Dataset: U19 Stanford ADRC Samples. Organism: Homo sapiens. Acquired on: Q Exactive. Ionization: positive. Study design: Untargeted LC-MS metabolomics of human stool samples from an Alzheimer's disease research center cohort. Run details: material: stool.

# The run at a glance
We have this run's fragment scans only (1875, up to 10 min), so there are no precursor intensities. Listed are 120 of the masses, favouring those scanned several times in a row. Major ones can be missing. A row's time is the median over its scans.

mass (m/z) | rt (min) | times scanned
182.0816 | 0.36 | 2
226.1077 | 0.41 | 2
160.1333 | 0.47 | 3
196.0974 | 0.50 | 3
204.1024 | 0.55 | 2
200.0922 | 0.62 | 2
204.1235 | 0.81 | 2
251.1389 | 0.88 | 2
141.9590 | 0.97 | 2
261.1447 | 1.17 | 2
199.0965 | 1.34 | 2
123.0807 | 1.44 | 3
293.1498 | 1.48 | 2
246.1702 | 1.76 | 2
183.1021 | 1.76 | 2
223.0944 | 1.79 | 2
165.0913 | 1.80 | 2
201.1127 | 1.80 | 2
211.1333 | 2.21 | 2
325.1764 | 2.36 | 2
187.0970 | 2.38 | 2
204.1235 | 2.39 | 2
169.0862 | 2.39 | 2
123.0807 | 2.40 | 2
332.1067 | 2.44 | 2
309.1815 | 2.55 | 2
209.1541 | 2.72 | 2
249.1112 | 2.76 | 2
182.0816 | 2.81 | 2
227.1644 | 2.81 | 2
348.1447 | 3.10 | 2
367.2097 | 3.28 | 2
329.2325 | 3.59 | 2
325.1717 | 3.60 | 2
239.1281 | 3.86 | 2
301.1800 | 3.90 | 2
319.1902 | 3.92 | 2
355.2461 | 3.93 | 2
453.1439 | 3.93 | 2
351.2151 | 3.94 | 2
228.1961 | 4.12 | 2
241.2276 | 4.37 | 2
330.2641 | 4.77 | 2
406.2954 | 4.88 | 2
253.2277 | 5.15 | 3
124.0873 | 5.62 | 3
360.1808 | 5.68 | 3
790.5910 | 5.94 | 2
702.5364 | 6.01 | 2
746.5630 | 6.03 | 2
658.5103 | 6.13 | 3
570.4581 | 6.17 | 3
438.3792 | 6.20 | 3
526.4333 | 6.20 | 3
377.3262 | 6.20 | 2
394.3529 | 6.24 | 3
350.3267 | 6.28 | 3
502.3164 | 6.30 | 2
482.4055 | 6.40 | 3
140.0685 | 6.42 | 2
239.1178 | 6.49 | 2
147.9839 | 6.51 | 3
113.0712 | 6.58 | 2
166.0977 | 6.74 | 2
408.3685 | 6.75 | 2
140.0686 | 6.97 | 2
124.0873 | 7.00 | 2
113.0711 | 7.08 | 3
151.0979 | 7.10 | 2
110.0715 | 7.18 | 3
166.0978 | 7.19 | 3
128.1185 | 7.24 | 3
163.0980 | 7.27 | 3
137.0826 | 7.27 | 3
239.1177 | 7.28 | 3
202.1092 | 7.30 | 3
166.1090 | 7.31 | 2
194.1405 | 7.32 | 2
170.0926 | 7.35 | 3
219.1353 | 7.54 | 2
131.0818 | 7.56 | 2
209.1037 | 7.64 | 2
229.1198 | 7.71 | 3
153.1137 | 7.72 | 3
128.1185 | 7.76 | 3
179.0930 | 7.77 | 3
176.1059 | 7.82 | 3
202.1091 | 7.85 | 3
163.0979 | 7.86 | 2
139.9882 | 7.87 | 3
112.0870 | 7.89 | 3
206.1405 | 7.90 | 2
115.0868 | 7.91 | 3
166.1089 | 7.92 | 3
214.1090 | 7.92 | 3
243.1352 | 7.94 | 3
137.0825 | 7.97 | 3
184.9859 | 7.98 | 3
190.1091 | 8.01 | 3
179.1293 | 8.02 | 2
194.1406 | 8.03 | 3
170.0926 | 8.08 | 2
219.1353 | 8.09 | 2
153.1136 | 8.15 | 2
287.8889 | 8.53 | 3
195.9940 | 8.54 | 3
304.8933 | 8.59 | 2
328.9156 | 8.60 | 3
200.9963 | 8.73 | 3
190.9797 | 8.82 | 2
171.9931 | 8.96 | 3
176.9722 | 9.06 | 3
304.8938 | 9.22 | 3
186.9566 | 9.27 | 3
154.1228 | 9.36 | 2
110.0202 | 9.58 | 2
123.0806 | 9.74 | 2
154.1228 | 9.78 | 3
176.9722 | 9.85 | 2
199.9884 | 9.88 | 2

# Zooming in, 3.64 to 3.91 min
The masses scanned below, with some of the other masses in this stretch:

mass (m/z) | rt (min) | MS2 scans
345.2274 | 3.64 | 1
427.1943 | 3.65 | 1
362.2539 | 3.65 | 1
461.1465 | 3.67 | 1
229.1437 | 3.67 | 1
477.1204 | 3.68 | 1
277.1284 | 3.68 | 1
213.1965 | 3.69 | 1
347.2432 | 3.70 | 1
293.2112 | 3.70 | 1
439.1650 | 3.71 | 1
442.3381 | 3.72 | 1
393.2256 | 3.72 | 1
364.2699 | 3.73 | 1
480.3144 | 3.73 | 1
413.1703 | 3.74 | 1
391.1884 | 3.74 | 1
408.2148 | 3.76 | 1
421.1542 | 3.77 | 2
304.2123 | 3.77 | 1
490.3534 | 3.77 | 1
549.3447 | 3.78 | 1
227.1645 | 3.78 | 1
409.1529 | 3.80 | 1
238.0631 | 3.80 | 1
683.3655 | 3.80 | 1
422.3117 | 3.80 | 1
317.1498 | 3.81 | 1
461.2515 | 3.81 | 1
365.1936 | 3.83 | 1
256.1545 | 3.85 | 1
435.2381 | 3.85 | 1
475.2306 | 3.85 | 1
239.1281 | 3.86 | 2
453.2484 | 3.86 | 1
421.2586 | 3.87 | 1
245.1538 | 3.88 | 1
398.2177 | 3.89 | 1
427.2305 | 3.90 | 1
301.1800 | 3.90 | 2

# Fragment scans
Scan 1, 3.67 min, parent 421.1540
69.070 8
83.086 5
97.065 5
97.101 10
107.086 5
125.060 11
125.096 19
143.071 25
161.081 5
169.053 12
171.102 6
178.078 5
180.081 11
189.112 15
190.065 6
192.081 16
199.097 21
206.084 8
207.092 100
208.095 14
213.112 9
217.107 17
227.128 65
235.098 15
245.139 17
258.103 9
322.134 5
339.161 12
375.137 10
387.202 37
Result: [M+H]+ of C22H21ClN6O; probably Losartan Carboxaldehyde, CCCCc1nc(Cl)c(C=O)n1Cc1ccc(-c2ccccc2-c2nn[nH]n2)cc1 or a near isomer.

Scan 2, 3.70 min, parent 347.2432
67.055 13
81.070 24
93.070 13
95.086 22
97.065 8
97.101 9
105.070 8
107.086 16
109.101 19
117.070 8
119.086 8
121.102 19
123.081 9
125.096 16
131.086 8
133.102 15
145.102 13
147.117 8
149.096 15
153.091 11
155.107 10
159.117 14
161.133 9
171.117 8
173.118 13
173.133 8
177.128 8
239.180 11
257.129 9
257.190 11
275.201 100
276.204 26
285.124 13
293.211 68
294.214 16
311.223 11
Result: Likely formula C18H34O6 ([M+H]+, ion C18H35O6+). (p = 0.97). Likely class: Fatty Acyls.
Fragment ions:
67.055 C5H7+
81.070 C6H9+
93.070 C7H9+
95.086 C7H11+
97.065 C6H9O+
97.101 C7H13+
105.070 C8H9+
107.086 C8H11+
109.101 C8H13+
117.070 C9H9+
119.086 C9H11+
121.102 C9H13+
123.081 C8H11O+
125.096 C8H13O+
131.086 C10H11+
133.102 C10H13+
145.102 C11H13+
147.117 C11H15+
149.096 C10H13O+
153.091 C9H13O2+
155.107 C9H15O2+
159.117 C12H15+
161.133 C12H17+
171.117 C13H15+
173.118 C9H17O3+
173.133 C13H17+
177.128 C12H17O+
257.190 C18H25O+
275.201 C18H27O2+
293.211 C18H29O3+ (loss of 3 H2O)
311.223 C18H31O4+ (loss of 2 H2O)

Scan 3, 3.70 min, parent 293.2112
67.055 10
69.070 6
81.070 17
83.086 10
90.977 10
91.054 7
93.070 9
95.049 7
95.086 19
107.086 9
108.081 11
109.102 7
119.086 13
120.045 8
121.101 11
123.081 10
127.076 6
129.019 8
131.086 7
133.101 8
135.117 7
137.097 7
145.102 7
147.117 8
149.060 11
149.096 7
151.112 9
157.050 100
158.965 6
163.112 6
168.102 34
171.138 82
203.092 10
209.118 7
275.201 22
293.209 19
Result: The ion is C18H29O3+. (p = 0.95).
Fragment ions:
67.055 C5H7+
69.070 C5H9+
81.070 C6H9+
83.086 C6H11+
91.054 C7H7+
93.070 C7H9+
95.049 C6H7O+
95.086 C7H11+
107.086 C8H11+
109.102 C8H13+
119.086 C9H11+
121.101 C9H13+
123.081 C8H11O+
127.076 C7H11O2+
131.086 C10H11+
133.101 C10H13+
135.117 C10H15+
137.097 C9H13O+
145.102 C11H13+
147.117 C11H15+
149.060 C9H9O2+
149.096 C10H13O+
151.112 C10H15O+
163.112 C11H15O+
171.138 C10H19O2+
209.118 C12H17O3+ (loss of C6H12)
275.201 C18H27O2+ (loss of H2O)
293.209 C18H29O3+ precursor

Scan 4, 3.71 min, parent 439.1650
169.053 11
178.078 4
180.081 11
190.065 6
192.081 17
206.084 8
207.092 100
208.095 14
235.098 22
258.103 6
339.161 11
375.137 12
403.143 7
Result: Tentatively CC(O)CCc1nc(Cl)c(CO)n1Cc1ccc(-c2ccccc2-c2nn[nH]n2)cc1 or a related isomer (C22H23ClN6O2, [M+H]+). (p = 0.52).
Structure candidates for C22H23ClN6O2 [M+H]+, most likely first:
CC(O)CCc1nc(Cl)c(CO)n1Cc1ccc(-c2ccccc2-c2nn[nH]n2)cc1 0.41
CCCC(O)c1nc(Cl)c(CO)n1Cc1ccc(-c2ccccc2-c2nn[nH]n2)cc1 0.06
not listed 0.53
Fragment ions:
169.053 C8H10ClN2+
180.081 C13H10N+
190.065 C14H8N+
192.081 C14H10N+
207.092 C14H11N2+
235.098 C14H11N4+
258.103 C17H12N3+
339.161 C22H19N4+
403.143 C22H20ClN6+ (loss of 2 H2O)

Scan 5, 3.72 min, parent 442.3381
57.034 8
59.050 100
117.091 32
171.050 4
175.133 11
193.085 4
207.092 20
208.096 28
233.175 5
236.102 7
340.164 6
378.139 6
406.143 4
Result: [M+NH4]+ of C21H44O8, probably PPG (7), CC(O)COC(C)COC(C)COC(C)COC(C)COC(C)COC(C)CO. (p = 0.78). Likely class: Organooxygen compounds. A better scan would help confirm this.
Structure candidates for C21H44O8 [M+NH4]+, most likely first:
PPG (7), CC(O)COC(C)COC(C)COC(C)COC(C)COC(C)COC(C)CO 0.78
CC(O)COCC(C)OCC(C)OCC(C)OCC(C)OCC(C)OCC(C)O 0.03
not listed 0.19
Fragment ions:
57.034 C3H5O+
59.050 C3H7O+
117.091 C6H13O2+
171.050 C4H11O7+
175.133 C9H19O3+
233.175 C12H25O4+

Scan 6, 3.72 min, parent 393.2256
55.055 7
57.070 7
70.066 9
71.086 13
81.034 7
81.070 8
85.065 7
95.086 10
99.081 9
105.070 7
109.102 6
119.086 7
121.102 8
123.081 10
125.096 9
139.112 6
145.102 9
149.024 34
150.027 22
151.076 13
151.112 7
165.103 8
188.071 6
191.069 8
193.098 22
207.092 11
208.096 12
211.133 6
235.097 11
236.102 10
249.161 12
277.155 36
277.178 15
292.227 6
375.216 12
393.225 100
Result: Neutral losses: H2O to 375.216. Small ions: 165.103 C9H13N2O+, 151.112 C10H15O+, 145.102 C11H13+, 139.112 C9H15O+, 125.096 C8H13O+, 123.081 C8H11O+, 121.102 C9H13+, 119.086 C9H11+, 109.102 C8H13+, 105.070 C8H9+, 99.081 C6H11O+, 95.086 C7H11+, 85.065 C5H9O+, 81.070 C6H9+, 81.034 C5H5O+, 71.086 C5H11+, 70.066 C4H8N+, 57.070 C4H9+, 55.055 C4H7+.

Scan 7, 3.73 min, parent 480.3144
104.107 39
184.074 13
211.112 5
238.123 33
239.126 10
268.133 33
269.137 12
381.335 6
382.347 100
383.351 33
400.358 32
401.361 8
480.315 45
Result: Best ion formula, uncertain: C27H46NO4S+. A better scan would help confirm this. (p = 0.79).
Fragment ions:
104.107 C5H14NO+
211.112 C15H15O+
238.123 C16H16NO+
382.347 C27H44N+ (loss of H2O4S)
400.358 C27H46NO+ (loss of SO3)
480.315 C27H46NO4S+ precursor

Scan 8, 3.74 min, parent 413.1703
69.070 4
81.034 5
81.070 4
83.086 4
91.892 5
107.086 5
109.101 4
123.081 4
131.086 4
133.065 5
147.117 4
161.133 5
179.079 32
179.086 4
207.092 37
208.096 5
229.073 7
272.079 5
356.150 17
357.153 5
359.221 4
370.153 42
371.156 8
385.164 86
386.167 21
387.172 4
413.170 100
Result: The ion is C21H22N6NaO2+. Another ion of the same compound would help confirm this.

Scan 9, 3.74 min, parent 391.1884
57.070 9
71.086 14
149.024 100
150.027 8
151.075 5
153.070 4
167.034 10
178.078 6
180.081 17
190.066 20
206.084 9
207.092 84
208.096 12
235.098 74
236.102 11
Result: The ion is C21H23N6O2+. Another ion of the same compound would help confirm this. (p = 0.92).
Fragment ions:
57.070 C4H9+
71.086 C5H11+
151.075 C9H11O2+
153.070 C12H9+
180.081 C13H10N+
190.066 C14H8N+
207.092 C14H11N2+
235.098 C14H11N4+

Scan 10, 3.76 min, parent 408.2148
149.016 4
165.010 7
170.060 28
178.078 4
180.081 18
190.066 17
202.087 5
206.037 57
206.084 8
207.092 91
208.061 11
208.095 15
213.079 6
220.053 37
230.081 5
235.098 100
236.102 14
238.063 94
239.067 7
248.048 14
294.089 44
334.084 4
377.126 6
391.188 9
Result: Likely formula C21H22N6O2 ([M+NH4]+, ion C21H26N7O2+). (p = 0.95).
Fragment ions:
170.060 C11H8NO+
180.081 C13H10N+
190.066 C14H8N+
202.087 C12H12NO2+
207.092 C14H11N2+
220.053 C15H8O2+•
235.098 C14H11N4+
391.188 C21H23N6O2+ (loss of NH3)

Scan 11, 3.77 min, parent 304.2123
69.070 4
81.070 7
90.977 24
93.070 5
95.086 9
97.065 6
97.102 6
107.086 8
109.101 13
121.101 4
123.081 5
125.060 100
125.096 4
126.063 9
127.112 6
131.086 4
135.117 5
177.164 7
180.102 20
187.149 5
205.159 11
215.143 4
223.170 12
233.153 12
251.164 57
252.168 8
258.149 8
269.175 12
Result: Likely formula C15H26O5 ([M+NH4]+, ion C15H30NO5+). (p = 0.97).
Structure candidates for C15H26O5 [M+NH4]+, most likely first:
7-oxopentadecanedioic acid, O=C(O)CCCCCCCC(=O)CCCCCC(=O)O 0.11
not listed 0.89
Fragment ions:
69.070 C5H9+
81.070 C6H9+
93.070 C7H9+
95.086 C7H11+
97.065 C6H9O+
97.102 C7H13+
107.086 C8H11+
109.101 C8H13+
121.101 C9H13+
123.081 C8H11O+
125.060 C7H9O2+
125.096 C8H13O+
127.112 C8H15O+
131.086 C10H11+
135.117 C10H15+
177.164 C13H21+
187.149 C14H19+
205.159 C14H21O+
215.143 C15H19O+
223.170 C14H23O2+
233.153 C15H21O2+
251.164 C15H23O3+ (loss of 2 H2O + NH3)
269.175 C15H25O4+ (loss of H2O + NH3)

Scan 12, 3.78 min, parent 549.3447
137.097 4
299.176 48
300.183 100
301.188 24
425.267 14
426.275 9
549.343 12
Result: Likely formula C32H44N4O4 ([M+H]+, ion C32H45N4O4+). (p = 0.84). Likely class: Tetrapyrroles and derivatives. A better scan would help confirm this.
Fragment ions:
137.097 C9H13O+
299.176 C18H23N2O2+
300.183 C18H24N2O2+•
425.267 C25H35N3O3+•
426.275 C25H36N3O3+
549.343 C32H45N4O4+ precursor

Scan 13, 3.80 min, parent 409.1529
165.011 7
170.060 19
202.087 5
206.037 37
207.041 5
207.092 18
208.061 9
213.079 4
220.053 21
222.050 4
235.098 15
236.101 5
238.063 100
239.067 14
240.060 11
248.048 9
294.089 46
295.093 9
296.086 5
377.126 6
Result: amlodipine, CCOC(=O)C1=C(COCCN)NC(C)=C(C(=O)OC)C1c1ccccc1Cl; C20H25ClN2O5, [M+H]+. No standard was run. (p = 0.98).
Structure candidates for C20H25ClN2O5 [M+H]+, most likely first:
amlodipine, CCOC(=O)C1=C(COCCN)NC(C)=C(C(=O)OC)C1c1ccccc1Cl 0.98
not listed 0.02
Fragment ions:
165.011 C9H6ClO+
170.060 C11H8NO+
202.087 C12H12NO2+
206.037 C11H9ClNO+
207.092 C14H11N2+
208.061 C10H10NO4+
213.079 C10H14ClN2O+
220.053 C12H11ClNO+
238.063 C12H13ClNO2+
248.048 C13H11ClNO2+
294.089 C15H17ClNO3+
377.126 C19H22ClN2O4+ (loss of CH4O)

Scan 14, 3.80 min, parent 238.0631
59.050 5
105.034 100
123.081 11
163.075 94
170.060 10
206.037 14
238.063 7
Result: Likely formula C12H12ClNO2 ([M+H]+, ion C12H13ClNO2+). (p = 0.87).
Fragment ions:
59.050 C3H7O+
105.034 C7H5O+
123.081 C8H11O+
163.075 C10H11O2+ (loss of C2H2ClN)
170.060 C11H8NO+
206.037 C11H9ClNO+ (loss of CH4O)
238.063 C12H13ClNO2+ precursor

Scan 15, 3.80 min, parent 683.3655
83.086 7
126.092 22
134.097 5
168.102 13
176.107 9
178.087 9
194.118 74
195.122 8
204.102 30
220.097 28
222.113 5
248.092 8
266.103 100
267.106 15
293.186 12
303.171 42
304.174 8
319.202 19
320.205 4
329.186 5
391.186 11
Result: Small ions: 126.092 C7H12NO+, 83.086 C6H11+.

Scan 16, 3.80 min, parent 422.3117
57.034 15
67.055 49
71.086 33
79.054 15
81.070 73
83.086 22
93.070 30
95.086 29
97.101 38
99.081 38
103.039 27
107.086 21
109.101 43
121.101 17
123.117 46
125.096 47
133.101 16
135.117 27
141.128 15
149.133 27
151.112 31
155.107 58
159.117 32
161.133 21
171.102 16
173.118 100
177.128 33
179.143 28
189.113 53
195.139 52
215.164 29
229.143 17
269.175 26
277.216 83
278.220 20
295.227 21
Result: Probably MG 18:1;O3, C21H40O7, as [M+NH4]+. (p = 0.84).
Fragment ions:
57.034 C3H5O+
67.055 C5H7+
71.086 C5H11+
79.054 C6H7+
81.070 C6H9+
83.086 C6H11+
93.070 C7H9+
95.086 C7H11+
97.101 C7H13+
99.081 C6H11O+
103.039 C4H7O3+
107.086 C8H11+
109.101 C8H13+
121.101 C9H13+
123.117 C9H15+
125.096 C8H13O+
133.101 C10H13+
135.117 C10H15+
141.128 C9H17O+
149.133 C11H17+
151.112 C10H15O+
155.107 C9H15O2+
159.117 C12H15+
161.133 C12H17+
171.102 C9H15O3+
173.118 C9H17O3+
177.128 C12H17O+
179.143 C12H19O+
189.113 C9H17O4+
195.139 C12H19O2+
215.164 C12H23O3+
229.143 C12H21O4+
277.216 C18H29O2+
295.227 C18H31O3+

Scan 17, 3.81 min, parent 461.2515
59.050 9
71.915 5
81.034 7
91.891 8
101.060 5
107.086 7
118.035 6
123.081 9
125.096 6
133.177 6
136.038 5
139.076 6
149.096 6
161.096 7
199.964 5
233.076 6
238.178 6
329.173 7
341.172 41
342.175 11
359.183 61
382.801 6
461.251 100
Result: Best ion formula, uncertain: C24H38NaO7+. (p = 0.80).
Structure candidates for C24H38O7 [M+Na]+, most likely first:
CCC(C)C(=O)OC1CC(OC)C=C2C=CC(C)C(CCC(O)CC(O)CC(=O)O)C21 0.15
CCC(C)C(=O)OC1CC(CO)C=C2C=CC(C)C(CCC(O)CC(O)CC(=O)O)C21 0.13
CCC(C)C(=O)OC1CC(O)C=C2C=CC(C)C(CCC(O)CC(O)CC(=O)O)C21C 0.09
CCC(C)C(=O)OC1CC(C)C(O)C2=CC(O)C(C)C(CCC3CC(O)CC(=O)O3)C21 0.09
CCC(C)C(=O)OC1CC(O)C=C2C=CC(C)C(CCC(CC(O)CC(=O)O)OC)C21 0.06
not listed 0.48
Fragment ions:
59.050 C3H7O+
81.034 C5H5O+
101.060 C5H9O2+
107.086 C8H11+
123.081 C8H11O+
125.096 C8H13O+
139.076 C8H11O2+
149.096 C10H13O+
161.096 C11H13O+
329.173 C18H26NaO4+
341.172 C19H26NaO4+
359.183 C19H28NaO5+
461.251 C24H38NaO7+ precursor

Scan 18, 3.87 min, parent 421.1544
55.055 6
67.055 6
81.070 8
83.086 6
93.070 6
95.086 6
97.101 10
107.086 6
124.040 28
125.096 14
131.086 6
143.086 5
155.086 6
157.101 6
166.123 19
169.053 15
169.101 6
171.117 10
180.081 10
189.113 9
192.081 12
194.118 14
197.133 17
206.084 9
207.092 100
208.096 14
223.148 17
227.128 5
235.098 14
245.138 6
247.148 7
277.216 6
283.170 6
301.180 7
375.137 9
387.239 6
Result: [M+H]+ of C22H21ClN6O, probably Losartan Carboxaldehyde, CCCCc1nc(Cl)c(C=O)n1Cc1ccc(-c2ccccc2-c2nn[nH]n2)cc1. (p = 0.90). Likely class: Azoles.
Structure candidates for C22H21ClN6O [M+H]+, most likely first:
Losartan Carboxaldehyde, CCCCc1nc(Cl)c(C=O)n1Cc1ccc(-c2ccccc2-c2nn[nH]n2)cc1 0.90
not listed 0.10
Fragment ions:
55.055 C4H7+
67.055 C5H7+
81.070 C6H9+
83.086 C6H11+
93.070 C7H9+
95.086 C7H11+
97.101 C7H13+
107.086 C8H11+
125.096 C8H13O+
131.086 C10H11+
143.086 C11H11+
155.086 C12H11+
157.101 C12H13+
166.123 C10H16NO+
169.053 C8H10ClN2+
169.101 C13H13+
171.117 C13H15+
180.081 C13H10N+
192.081 C14H10N+
197.133 C15H17+
207.092 C14H11N2+
223.148 C17H19+
235.098 C14H11N4+ (*Cc1ccc(-c2ccccc2-c2nn[nH]n2)cc1)

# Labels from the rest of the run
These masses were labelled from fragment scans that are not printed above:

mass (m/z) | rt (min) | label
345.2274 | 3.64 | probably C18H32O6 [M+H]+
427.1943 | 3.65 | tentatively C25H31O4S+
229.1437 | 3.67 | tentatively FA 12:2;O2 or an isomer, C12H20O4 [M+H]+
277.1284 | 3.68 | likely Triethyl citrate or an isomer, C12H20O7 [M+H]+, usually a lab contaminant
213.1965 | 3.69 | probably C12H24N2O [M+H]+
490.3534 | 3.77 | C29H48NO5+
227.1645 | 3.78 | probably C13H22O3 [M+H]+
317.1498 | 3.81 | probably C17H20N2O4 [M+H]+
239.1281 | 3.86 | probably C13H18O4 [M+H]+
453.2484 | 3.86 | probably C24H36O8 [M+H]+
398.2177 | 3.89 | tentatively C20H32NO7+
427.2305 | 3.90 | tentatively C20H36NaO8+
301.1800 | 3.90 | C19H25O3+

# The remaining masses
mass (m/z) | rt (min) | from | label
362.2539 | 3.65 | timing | probably [M+NH4]+ of the molecule that gives 345.2274 (C18H32O6)
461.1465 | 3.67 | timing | probably [M+Na]+ of the molecule that gives 439.1650 (C22H23ClN6O2)
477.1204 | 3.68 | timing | probably [M+K]+ of the molecule that gives 439.1650 (C22H23ClN6O2)
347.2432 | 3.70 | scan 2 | probably C18H34O6 [M+H]+
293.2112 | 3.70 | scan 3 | C18H29O3+
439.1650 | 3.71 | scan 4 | tentatively CC(O)CCc1nc(Cl)c(CO)n1Cc1ccc(-c2ccccc2-c2nn[nH]n2)cc1 or an isomer, C22H23ClN6O2 [M+H]+
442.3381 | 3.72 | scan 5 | likely PPG (7), C21H44O8 [M+NH4]+, usually a lab contaminant
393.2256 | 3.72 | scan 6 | unassigned
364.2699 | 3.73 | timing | probably [M+NH4]+ of the molecule that gives 347.2432 (C18H34O6)
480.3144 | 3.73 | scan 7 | tentatively C27H46NO4S+
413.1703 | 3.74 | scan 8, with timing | probably [M+Na]+ of the molecule that gives 408.2148 (C21H22N6O2)
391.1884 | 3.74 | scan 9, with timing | probably [M+H]+ of the molecule that gives 408.2148 (C21H22N6O2)
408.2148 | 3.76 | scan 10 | probably C21H22N6O2 [M+NH4]+
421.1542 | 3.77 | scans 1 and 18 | likely Losartan Carboxaldehyde or an isomer, C22H21ClN6O [M+H]+
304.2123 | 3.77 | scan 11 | probably C15H26O5 [M+NH4]+
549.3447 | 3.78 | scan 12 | probably C32H44N4O4 [M+H]+
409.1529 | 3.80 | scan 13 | amlodipine, C20H25ClN2O5 [M+H]+
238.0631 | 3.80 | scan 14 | probably C12H12ClNO2 [M+H]+
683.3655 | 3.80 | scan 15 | unassigned
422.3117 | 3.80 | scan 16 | likely MG 18:1;O3, C21H40O7 [M+NH4]+
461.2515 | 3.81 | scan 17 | tentatively C24H38NaO7+
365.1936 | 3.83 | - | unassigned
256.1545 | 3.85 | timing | probably [M+NH4]+ of the molecule that gives 239.1281 (C13H18O4)
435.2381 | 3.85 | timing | probably [M+H-H2O]+ of the molecule that gives 453.2484 (C24H36O8)
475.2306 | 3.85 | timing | probably [M+Na]+ of the molecule that gives 453.2484 (C24H36O8)
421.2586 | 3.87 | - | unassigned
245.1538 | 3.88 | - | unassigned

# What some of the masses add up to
- At 3.64 min, 2 masses probably come from one molecule, C18H32O6: 345.2274 [M+H]+ and 362.2539 [M+NH4]+.
- At 3.70 min, 2 masses probably come from one molecule, C18H34O6: 347.2432 [M+H]+ and 364.2699 [M+NH4]+.
- At 3.71 min, 3 masses probably come from one molecule, tentatively CC(O)CCc1nc(Cl)c(CO)n1Cc1ccc(-c2ccccc2-c2nn[nH]n2)cc1 or an isomer (C22H23ClN6O2): 439.1650 [M+H]+, 461.1465 [M+Na]+ and 477.1204 [M+K]+.
- At 3.76 min, 3 masses probably come from one molecule, C21H22N6O2: 408.2148 [M+NH4]+, 391.1884 [M+H]+ and 413.1703 [M+Na]+.
- At 3.86 min, 2 masses probably come from one molecule, C13H18O4: 239.1281 [M+H]+ and 256.1545 [M+NH4]+.
- At 3.86 min, 3 masses probably come from one molecule, C24H36O8: 453.2484 [M+H]+, 475.2306 [M+Na]+ and 435.2381 [M+H-H2O]+.